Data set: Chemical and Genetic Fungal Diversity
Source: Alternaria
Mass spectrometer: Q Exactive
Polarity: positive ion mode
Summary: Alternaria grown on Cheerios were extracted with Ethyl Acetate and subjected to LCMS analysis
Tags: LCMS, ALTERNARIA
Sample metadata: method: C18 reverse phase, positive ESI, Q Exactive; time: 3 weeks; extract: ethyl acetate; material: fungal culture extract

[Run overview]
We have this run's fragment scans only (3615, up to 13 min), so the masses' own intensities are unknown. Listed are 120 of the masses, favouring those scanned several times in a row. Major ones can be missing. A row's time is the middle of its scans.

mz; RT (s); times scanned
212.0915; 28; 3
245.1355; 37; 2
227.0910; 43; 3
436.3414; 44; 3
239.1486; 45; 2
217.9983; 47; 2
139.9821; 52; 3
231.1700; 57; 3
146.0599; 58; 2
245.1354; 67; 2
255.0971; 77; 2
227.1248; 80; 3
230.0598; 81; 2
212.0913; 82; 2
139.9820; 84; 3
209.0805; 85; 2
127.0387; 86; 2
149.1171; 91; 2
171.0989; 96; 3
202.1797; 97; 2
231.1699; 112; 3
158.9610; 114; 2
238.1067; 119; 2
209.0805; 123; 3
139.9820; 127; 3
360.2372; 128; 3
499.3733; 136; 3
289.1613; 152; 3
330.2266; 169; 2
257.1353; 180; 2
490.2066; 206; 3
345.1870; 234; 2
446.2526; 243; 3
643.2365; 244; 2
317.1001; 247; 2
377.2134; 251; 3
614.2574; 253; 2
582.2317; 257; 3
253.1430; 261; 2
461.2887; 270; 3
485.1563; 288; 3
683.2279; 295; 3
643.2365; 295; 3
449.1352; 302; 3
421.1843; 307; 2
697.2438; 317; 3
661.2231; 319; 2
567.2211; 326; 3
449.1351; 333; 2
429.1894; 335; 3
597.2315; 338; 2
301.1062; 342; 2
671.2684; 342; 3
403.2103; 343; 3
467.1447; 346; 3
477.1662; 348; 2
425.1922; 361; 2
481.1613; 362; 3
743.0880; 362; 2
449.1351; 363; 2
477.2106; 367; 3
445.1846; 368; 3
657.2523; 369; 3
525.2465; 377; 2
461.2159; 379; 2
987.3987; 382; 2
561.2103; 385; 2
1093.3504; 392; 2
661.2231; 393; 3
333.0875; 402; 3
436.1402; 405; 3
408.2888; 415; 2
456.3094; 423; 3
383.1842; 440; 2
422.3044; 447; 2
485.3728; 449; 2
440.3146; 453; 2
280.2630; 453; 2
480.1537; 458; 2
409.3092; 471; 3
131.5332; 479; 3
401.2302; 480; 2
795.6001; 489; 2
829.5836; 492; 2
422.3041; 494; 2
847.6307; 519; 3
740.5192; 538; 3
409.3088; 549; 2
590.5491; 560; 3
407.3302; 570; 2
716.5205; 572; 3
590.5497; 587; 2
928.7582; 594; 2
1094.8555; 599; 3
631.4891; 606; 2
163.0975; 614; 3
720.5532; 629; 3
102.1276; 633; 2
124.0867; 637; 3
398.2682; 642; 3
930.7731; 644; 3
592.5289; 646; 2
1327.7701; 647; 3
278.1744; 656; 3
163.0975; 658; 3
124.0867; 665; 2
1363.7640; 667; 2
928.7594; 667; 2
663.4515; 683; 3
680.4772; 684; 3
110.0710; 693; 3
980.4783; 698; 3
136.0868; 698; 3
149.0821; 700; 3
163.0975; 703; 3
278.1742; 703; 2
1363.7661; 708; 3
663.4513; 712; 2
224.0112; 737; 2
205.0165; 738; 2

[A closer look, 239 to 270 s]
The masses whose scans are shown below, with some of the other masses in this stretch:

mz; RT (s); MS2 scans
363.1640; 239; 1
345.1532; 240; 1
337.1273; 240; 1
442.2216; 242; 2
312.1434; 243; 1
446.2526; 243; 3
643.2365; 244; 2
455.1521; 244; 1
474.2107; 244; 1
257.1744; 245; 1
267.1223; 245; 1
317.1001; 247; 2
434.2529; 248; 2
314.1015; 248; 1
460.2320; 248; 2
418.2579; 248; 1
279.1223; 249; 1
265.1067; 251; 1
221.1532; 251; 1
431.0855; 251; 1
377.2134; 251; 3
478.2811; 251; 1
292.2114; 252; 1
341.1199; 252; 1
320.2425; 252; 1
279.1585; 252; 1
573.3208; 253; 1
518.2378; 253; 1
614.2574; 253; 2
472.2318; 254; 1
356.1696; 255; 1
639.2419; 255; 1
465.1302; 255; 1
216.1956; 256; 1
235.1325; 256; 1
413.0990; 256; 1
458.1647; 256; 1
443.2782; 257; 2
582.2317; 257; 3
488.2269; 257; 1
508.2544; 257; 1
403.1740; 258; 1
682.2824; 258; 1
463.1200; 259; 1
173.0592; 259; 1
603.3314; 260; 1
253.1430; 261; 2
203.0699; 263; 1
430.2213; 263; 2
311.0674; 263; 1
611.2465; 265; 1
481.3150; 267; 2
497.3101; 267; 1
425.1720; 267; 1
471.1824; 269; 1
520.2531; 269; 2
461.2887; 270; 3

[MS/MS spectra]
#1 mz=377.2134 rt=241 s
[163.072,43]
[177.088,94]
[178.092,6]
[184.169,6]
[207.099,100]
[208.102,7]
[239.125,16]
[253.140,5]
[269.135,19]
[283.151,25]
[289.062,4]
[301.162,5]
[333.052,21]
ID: C14H28N6O6, [M+H]+: COCN(CO)c1nc(N(COC)COC)nc(N(COC)COC)n1 or an isomer (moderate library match).
Peaks: 163.072 C6H7N6+ | 177.088 C7H9N6+ | 207.099 C8H11N6O+ | 283.151 C11H19N6O3+ | 301.162 C11H21N6O4+

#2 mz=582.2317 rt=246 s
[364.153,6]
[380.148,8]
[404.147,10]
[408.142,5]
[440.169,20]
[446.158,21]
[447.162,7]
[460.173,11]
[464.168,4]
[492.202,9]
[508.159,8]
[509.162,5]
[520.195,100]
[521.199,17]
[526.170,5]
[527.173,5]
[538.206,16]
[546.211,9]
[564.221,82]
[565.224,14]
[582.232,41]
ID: Tentative composition C31H36NO10+. (p = 0.65).
Peaks: 364.153 C22H22NO4+ | 380.148 C22H22NO5+ | 404.147 C24H22NO5+ | 408.142 C23H22NO6+ | 440.169 C24H26NO7+ | 446.158 C26H24NO6+ | 460.173 C27H26NO6+ | 464.168 C26H26NO7+ | 492.202 C28H30NO7+ | 508.159 C27H26NO9+ | 520.195 C29H30NO8+ | 526.170 C27H28NO10+ | 538.206 C29H32NO9+ | 546.211 C31H32NO8+ | 564.221 C31H34NO9+ | 582.232 C31H36NO10+ (precursor)

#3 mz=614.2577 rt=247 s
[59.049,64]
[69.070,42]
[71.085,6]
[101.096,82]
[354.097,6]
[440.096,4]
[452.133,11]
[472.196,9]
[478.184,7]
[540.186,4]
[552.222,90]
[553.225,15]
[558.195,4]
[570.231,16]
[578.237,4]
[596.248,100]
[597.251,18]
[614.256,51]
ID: Ranked ion formulas (unconfirmed): C32H40NO11+, score 0.86. Top candidate: [M+H]+ of C32H39NO11. If C32H40NO11+: fragment formulas: 596.248 C32H38NO10+, 578.237 C32H36NO9+, 570.231 C30H36NO10+, 558.195 C28H32NO11+, 552.222 C30H34NO9+, 540.186 C28H30NO10+, 478.184 C27H28NO7+, 472.196 C25H30NO8+, 452.133 C24H22NO8+, 440.096 C22H18NO9+, 354.097 C19H16NO6+, 101.096 C6H13O+, 71.085 C5H11+, 69.070 C5H9+, 59.049 C3H7O+. Precursor loses H2O to 596.248.

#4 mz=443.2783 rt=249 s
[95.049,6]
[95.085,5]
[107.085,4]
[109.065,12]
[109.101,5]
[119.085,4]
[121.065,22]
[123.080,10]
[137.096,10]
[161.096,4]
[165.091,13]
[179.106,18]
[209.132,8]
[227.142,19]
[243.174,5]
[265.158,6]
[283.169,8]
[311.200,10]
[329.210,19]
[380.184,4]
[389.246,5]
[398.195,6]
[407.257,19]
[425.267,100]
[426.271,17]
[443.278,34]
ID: Ion formula C27H39O5+; adduct and structure open. (p = 1.00).
Peaks: 95.049 C6H7O+ | 95.085 C7H11+ | 107.085 C8H11+ | 109.065 C7H9O+ | 109.101 C8H13+ | 119.085 C9H11+ | 121.065 C8H9O+ | 123.080 C8H11O+ | 137.096 C9H13O+ | 161.096 C11H13O+ | 165.091 C10H13O2+ | 179.106 C11H15O2+ | 209.132 C16H17+ | 227.142 C16H19O+ | 243.174 C17H23O+ | 265.158 C19H21O+ | 283.169 C19H23O2+ | 311.200 C21H27O2+ | 329.210 C21H29O3+ | 389.246 C27H33O2+ | 407.257 C27H35O3+ | 425.267 C27H37O4+ | 443.278 C27H39O5+ (precursor)

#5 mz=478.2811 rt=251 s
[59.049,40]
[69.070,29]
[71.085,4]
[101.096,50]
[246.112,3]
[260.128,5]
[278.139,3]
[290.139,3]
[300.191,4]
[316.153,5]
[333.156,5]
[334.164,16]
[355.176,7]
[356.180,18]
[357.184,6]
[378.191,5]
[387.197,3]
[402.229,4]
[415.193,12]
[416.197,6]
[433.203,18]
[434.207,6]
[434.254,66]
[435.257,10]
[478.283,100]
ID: Fragments with one fitting formula: 101.096 C6H13O+, 71.085 C5H11+, 69.070 C5H9+, 59.049 C3H7O+.

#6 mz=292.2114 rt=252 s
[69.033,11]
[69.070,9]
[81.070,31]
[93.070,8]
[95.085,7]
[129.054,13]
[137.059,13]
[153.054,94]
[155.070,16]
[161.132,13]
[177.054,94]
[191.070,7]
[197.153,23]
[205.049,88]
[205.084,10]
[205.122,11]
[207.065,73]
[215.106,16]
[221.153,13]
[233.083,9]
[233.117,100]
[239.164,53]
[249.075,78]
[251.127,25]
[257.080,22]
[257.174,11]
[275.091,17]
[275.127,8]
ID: Tentative composition C14H30NO5+. This ion alone may not settle the call. Some main peaks are unassigned, so the spectrum may be mixed.

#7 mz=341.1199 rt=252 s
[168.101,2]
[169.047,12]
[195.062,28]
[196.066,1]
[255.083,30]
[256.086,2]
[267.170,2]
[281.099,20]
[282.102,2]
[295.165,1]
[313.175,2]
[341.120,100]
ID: C14H22NaO8+; most likely C14H22O8 as [M+Na]+. No structure assigned. (p = 1.00).
Peaks: 169.047 C6H10NaO4+ | 195.062 C8H12NaO4+ | 255.083 C10H16NaO6+ | 281.099 C12H18NaO6+ | 341.120 C14H22NaO8+ (precursor)
Ranked candidates for C14H22O8 [M+Na]+: 10% CC(=O)OC(C)CC(=O)OC(C)CC(=O)OC(C)CC(=O)O (in silico) | 90% something else

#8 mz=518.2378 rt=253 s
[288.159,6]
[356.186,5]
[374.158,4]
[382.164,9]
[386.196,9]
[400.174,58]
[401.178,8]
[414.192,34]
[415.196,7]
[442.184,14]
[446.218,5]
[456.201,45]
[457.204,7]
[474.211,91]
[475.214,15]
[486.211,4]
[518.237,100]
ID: Tentative composition C27H36NO9+. (p = 0.62).
Peaks: 288.159 C17H22NO3+ | 356.186 C21H26NO4+ | 374.158 C20H24NO6+ | 382.164 C22H24NO5+ | 386.196 C22H28NO5+ | 400.174 C22H26NO6+ | 414.192 C23H28NO6+ | 442.184 C24H28NO7+ | 446.218 C24H32NO7+ | 456.201 C25H30NO7+ | 474.211 C25H32NO8+ | 486.211 C26H32NO8+ | 518.237 C27H36NO9+ (precursor)
Ranked candidates for C27H35NO9 [M+H]+: 37% Antibiotic BU-2313 A, COC(=O)C1C(C)OC2(C)CC(=O)C3OC12OC(C(C)C=C(C)C=CC(O)=C1C(=O)CN(C)C1=O)C3C | 63% something else

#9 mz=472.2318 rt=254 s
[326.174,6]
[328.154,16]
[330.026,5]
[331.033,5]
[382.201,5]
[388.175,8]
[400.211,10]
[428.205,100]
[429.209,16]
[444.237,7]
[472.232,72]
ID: Tentative composition C26H34NO7+. (p = 0.63).
Peaks: 326.174 C20H24NO3+ | 328.154 C19H22NO4+ | 382.201 C23H28NO4+ | 388.175 C21H26NO6+ | 400.211 C23H30NO5+ | 428.205 C24H30NO6+ | 444.237 C25H34NO6+ | 472.232 C26H34NO7+ (precursor)

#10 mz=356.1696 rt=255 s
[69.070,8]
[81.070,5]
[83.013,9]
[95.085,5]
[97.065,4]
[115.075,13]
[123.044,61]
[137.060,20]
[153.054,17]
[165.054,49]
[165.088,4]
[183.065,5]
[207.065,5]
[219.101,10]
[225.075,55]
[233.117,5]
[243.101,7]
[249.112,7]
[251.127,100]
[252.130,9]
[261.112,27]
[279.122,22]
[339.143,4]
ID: C17H26NO7+; most likely C17H22O7 as [M+NH4]+. No structure assigned. (p = 0.99).
Peaks: 69.070 C5H9+ | 81.070 C6H9+ | 83.013 C4H3O2+ | 95.085 C7H11+ | 97.065 C6H9O+ | 115.075 C6H11O2+ | 123.044 C7H7O2+ | 137.060 C8H9O2+ | 153.054 C8H9O3+ | 165.054 C9H9O3+ | 183.065 C9H11O4+ | 207.065 C11H11O4+ | 219.101 C13H15O3+ | 225.075 C11H13O5+ | 233.117 C14H17O3+ | 243.101 C15H15O3+ | 249.112 C14H17O4+ | 251.127 C14H19O4+ | 261.112 C15H17O4+ | 279.122 C15H19O5+ | 339.143 C17H23O7+

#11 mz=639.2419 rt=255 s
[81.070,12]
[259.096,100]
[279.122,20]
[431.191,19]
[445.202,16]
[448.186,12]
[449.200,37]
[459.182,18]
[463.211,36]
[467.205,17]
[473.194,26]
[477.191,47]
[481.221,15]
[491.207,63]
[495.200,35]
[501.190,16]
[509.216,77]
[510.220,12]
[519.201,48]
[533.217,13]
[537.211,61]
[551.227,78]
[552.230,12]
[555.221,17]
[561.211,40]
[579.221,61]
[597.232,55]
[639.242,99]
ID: Level 3: C34H38O12 | [M+H]+ | CC(=O)OC1(C)C(=O)C2=COC3(C=C2C(=C2C(=O)C(C)(OC(C)=O)C(=O)C4=COC5(CCCC(C)O5)CC42)C1=O)CCCC(C)O3 or isomer.
Peaks: 81.070 C6H9+ | 259.096 C15H15O4+ | 431.191 C20H31O10+ | 448.186 C27H28O6+• | 463.211 C28H31O6+ | 467.205 C27H31O7+ | 473.194 C29H29O6+ | 477.191 C28H29O7+ | 491.207 C29H31O7+ | 495.200 C28H31O8+ | 501.190 C30H29O7+ | 509.216 C29H33O8+ | 519.201 C30H31O8+ | 537.211 C30H33O9+ | 551.227 C31H35O9+ | 555.221 C30H35O10+ | 561.211 C32H33O9+ | 579.221 C32H35O10+ | 597.232 C32H37O11+ | 639.242 C34H39O12+ (precursor)

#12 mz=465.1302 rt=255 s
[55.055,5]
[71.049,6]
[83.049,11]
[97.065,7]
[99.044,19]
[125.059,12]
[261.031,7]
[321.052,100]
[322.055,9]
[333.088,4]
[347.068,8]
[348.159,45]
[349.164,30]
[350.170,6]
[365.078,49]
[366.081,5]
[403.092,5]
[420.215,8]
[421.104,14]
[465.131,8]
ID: Fragments with one fitting formula: 125.059 C7H9O2+, 99.044 C5H7O2+, 97.065 C6H9O+, 83.049 C5H7O+, 71.049 C4H7O+.

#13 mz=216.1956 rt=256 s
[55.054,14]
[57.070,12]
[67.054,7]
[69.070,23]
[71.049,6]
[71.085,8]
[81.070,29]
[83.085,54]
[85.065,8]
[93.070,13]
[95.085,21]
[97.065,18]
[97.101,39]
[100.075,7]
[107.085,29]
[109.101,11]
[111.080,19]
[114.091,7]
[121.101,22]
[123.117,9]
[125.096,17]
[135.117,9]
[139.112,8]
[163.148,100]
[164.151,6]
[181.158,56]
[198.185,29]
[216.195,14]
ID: Ion formula C12H26NO2+; adduct and structure open. (p = 1.00). Likely class: Fatty Acyls.
Peaks: 55.054 C4H7+ | 57.070 C4H9+ | 67.054 C5H7+ | 69.070 C5H9+ | 71.049 C4H7O+ | 71.085 C5H11+ | 81.070 C6H9+ | 83.085 C6H11+ | 85.065 C5H9O+ | 93.070 C7H9+ | 95.085 C7H11+ | 97.065 C6H9O+ | 97.101 C7H13+ | 100.075 C5H10NO+ | 107.085 C8H11+ | 109.101 C8H13+ | 111.080 C7H11O+ | 114.091 C6H12NO+ | 121.101 C9H13+ | 123.117 C9H15+ | 135.117 C10H15+ | 139.112 C9H15O+ | 163.148 C12H19+ | 181.158 C12H21O+ | 198.185 C12H24NO+ | 216.195 C12H26NO2+ (precursor)

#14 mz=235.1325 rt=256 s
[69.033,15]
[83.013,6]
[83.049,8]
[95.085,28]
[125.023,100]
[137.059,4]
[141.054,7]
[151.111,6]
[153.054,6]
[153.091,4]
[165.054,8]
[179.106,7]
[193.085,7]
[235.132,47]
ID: Ion formula C14H19O3+; adduct and structure open. (p = 1.00).
Peaks: 69.033 C4H5O+ | 83.013 C4H3O2+ | 83.049 C5H7O+ | 95.085 C7H11+ | 125.023 C6H5O3+ | 137.059 C8H9O2+ | 141.054 C7H9O3+ | 151.111 C10H15O+ | 153.054 C8H9O3+ | 153.091 C9H13O2+ | 165.054 C9H9O3+ | 179.106 C11H15O2+ | 193.085 C11H13O3+ | 235.132 C14H19O3+ (precursor)

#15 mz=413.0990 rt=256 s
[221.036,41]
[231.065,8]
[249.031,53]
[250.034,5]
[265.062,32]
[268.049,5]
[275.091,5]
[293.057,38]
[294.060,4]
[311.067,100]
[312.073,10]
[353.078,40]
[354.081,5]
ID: C19H22ClO8+; most likely C19H21ClO8 as [M+H]+. No structure assigned. (p = 0.79).
Peaks: 221.036 C12H10ClO2+ | 231.065 C13H11O4+ | 249.031 C13H10ClO3+ | 265.062 C14H14ClO3+ | 275.091 C15H15O5+ | 293.057 C15H14ClO4+ | 311.067 C15H16ClO5+ | 353.078 C17H18ClO6+

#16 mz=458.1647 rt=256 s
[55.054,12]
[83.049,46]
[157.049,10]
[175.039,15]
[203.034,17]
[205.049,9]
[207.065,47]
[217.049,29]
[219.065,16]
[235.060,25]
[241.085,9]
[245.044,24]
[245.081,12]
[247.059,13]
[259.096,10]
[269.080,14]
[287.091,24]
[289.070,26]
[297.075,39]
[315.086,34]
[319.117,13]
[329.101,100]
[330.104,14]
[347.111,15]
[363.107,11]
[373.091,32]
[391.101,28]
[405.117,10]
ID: C20H28NO11+; most likely C20H24O11 as [M+NH4]+. No structure assigned. (p = 0.98).
Peaks: 55.054 C4H7+ | 83.049 C5H7O+ | 157.049 C7H9O4+ | 175.039 C10H7O3+ | 203.034 C11H7O4+ | 205.049 C11H9O4+ | 207.065 C11H11O4+ | 217.049 C12H9O4+ | 219.065 C12H11O4+ | 235.060 C12H11O5+ | 241.085 C15H13O3+ | 245.044 C13H9O5+ | 245.081 C14H13O4+ | 247.059 C13H11O5+ | 259.096 C15H15O4+ | 297.075 C17H13O5+ | 315.086 C17H15O6+ | 319.117 C17H19O6+ | 329.101 C18H17O6+ | 347.111 C18H19O7+ | 363.107 C18H19O8+ | 373.091 C19H17O8+ | 391.101 C19H19O9+ | 405.117 C20H21O9+

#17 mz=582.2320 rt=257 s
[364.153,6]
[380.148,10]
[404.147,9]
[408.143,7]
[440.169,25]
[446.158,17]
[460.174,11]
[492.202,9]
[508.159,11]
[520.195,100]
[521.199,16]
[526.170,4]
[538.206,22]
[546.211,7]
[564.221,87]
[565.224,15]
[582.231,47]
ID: Tentative composition C31H36NO10+. (p = 0.65).
Peaks: 364.153 C22H22NO4+ | 380.148 C22H22NO5+ | 404.147 C24H22NO5+ | 408.143 C23H22NO6+ | 440.169 C24H26NO7+ | 446.158 C26H24NO6+ | 460.174 C27H26NO6+ | 492.202 C28H30NO7+ | 508.159 C27H26NO9+ | 520.195 C29H30NO8+ | 526.170 C27H28NO10+ | 538.206 C29H32NO9+ | 546.211 C31H32NO8+ | 564.221 C31H34NO9+ | 582.231 C31H36NO10+ (precursor)

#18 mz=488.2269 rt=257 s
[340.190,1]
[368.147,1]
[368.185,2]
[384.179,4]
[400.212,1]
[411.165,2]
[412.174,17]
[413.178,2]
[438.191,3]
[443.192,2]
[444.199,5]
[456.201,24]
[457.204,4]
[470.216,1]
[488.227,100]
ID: Tentative composition C26H34NO8+. (p = 0.64).
Peaks: 340.190 C21H26NO3+ | 368.147 C21H22NO5+ | 368.185 C22H26NO4+ | 384.179 C22H26NO5+ | 400.212 C23H30NO5+ | 412.174 C23H26NO6+ | 438.191 C25H28NO6+ | 456.201 C25H30NO7+ | 470.216 C26H32NO7+ | 488.227 C26H34NO8+ (precursor)

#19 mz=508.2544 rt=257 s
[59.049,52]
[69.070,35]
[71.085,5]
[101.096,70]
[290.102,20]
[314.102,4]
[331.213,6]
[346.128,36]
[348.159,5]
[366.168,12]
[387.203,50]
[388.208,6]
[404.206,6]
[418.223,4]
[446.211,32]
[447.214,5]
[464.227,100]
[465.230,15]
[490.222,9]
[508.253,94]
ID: Fragments with one fitting formula: 101.096 C6H13O+, 71.085 C5H11+, 69.070 C5H9+, 59.049 C3H7O+.

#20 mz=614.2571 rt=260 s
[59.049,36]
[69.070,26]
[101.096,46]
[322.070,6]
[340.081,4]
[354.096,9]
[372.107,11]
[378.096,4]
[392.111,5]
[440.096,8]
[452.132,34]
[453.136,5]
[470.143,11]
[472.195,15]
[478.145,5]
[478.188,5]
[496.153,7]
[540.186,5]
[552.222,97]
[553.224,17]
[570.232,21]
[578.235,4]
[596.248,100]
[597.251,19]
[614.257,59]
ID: Precursor loses H2O to 596.248. Fragments with one fitting formula: 101.096 C6H13O+, 69.070 C5H9+, 59.049 C3H7O+.

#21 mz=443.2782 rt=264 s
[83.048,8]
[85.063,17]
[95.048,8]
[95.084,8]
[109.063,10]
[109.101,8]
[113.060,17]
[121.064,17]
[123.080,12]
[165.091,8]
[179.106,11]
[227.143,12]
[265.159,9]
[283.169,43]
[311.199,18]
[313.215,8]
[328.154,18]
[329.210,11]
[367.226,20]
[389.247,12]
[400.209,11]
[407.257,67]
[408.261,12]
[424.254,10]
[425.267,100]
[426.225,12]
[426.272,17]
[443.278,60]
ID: Ion formula C27H39O5+; adduct and structure open. (p = 1.00).
Peaks: 109.101 C8H13+ | 113.060 C6H9O2+ | 121.064 C8H9O+ | 123.080 C8H11O+ | 165.091 C10H13O2+ | 179.106 C11H15O2+ | 227.143 C16H19O+ | 265.159 C19H21O+ | 283.169 C19H23O2+ | 311.199 C21H27O2+ | 313.215 C21H29O2+ | 329.210 C21H29O3+ | 367.226 C24H31O3+ | 389.247 C27H33O2+ | 407.257 C27H35O3+ | 425.267 C27H37O4+ | 443.278 C27H39O5+ (precursor)

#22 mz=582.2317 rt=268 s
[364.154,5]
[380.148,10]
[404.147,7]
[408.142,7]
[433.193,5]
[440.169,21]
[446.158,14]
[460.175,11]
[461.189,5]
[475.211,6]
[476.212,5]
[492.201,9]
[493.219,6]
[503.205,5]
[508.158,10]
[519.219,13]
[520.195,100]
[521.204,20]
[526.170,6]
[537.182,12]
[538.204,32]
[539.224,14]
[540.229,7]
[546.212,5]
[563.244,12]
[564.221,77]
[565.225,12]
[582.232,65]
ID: Tentative composition C31H36NO10+. (p = 0.65).
Peaks: 364.154 C22H22NO4+ | 380.148 C22H22NO5+ | 404.147 C24H22NO5+ | 408.142 C23H22NO6+ | 440.169 C24H26NO7+ | 446.158 C26H24NO6+ | 460.175 C27H26NO6+ | 475.211 C29H31O6+ | 492.201 C28H30NO7+ | 493.219 C29H33O7+ | 503.205 C30H31O7+ | 508.158 C27H26NO9+ | 520.195 C29H30NO8+ | 521.204 C29H31NO8+• | 526.170 C27H28NO10+ | 546.212 C31H32NO8+ | 564.221 C31H34NO9+ | 582.232 C31H36NO10+ (precursor)

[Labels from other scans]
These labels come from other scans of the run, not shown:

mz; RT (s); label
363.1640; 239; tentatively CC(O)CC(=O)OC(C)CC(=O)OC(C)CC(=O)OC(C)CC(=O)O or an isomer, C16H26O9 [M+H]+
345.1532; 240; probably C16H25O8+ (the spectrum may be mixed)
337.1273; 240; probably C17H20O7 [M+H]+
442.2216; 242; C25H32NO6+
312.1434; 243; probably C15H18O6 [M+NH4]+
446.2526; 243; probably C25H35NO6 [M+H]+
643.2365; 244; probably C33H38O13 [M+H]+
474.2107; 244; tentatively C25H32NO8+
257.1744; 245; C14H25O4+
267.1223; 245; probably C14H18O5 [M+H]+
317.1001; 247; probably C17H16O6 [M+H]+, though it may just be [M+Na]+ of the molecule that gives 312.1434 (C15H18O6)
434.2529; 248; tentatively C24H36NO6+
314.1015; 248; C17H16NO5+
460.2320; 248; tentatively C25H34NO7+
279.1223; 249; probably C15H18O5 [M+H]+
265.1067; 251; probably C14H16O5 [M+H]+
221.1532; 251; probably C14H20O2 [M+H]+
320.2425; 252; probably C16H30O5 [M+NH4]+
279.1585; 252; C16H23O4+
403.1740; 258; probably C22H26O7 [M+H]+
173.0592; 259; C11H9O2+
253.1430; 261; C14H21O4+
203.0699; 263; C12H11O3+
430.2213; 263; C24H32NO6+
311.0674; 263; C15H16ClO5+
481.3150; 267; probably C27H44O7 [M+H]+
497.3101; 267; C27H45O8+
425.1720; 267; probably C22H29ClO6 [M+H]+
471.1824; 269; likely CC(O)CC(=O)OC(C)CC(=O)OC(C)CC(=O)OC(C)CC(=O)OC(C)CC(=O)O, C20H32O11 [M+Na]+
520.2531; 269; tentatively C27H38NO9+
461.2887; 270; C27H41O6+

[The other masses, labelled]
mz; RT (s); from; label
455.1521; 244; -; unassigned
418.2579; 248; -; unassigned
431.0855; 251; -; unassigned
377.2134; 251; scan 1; tentatively COCN(CO)c1nc(N(COC)COC)nc(N(COC)COC)n1 or an isomer, C14H28N6O6 [M+H]+, usually a lab contaminant
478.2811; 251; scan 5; unassigned
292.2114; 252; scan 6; tentatively C14H30NO5+ (the spectrum may be mixed)
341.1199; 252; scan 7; probably C14H22O8 [M+Na]+
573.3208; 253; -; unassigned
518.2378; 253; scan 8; tentatively C27H36NO9+
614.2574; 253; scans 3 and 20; unassigned
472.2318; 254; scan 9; tentatively C26H34NO7+
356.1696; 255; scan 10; probably C17H22O7 [M+NH4]+
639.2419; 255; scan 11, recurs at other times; tentatively CC(=O)OC1(C)C(=O)C2=COC3(C=C2C(=C2C(=O)C(C)(OC(C)=O)C(=O)C4=COC5(CCCC(C)O5)CC42)C1=O)CCCC(C)O3 or an isomer, C34H38O12 [M+H]+ (perhaps background, or a peak's tail)
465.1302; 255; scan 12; unassigned
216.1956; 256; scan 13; C12H26NO2+
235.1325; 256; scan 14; C14H19O3+
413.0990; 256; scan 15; probably C19H21ClO8 [M+H]+
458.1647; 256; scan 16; probably C20H24O11 [M+NH4]+
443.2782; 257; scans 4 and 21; C27H39O5+
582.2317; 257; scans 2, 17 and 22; tentatively C31H36NO10+
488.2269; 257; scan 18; tentatively C26H34NO8+
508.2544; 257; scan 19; unassigned
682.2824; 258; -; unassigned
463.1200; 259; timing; probably [M+Na]+ of the molecule that gives 458.1647 (C20H24O11)
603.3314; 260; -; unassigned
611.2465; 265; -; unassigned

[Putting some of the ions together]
- At 256 s, 2 masses probably come from one molecule, C20H24O11: 458.1647 [M+NH4]+ and 463.1200 [M+Na]+.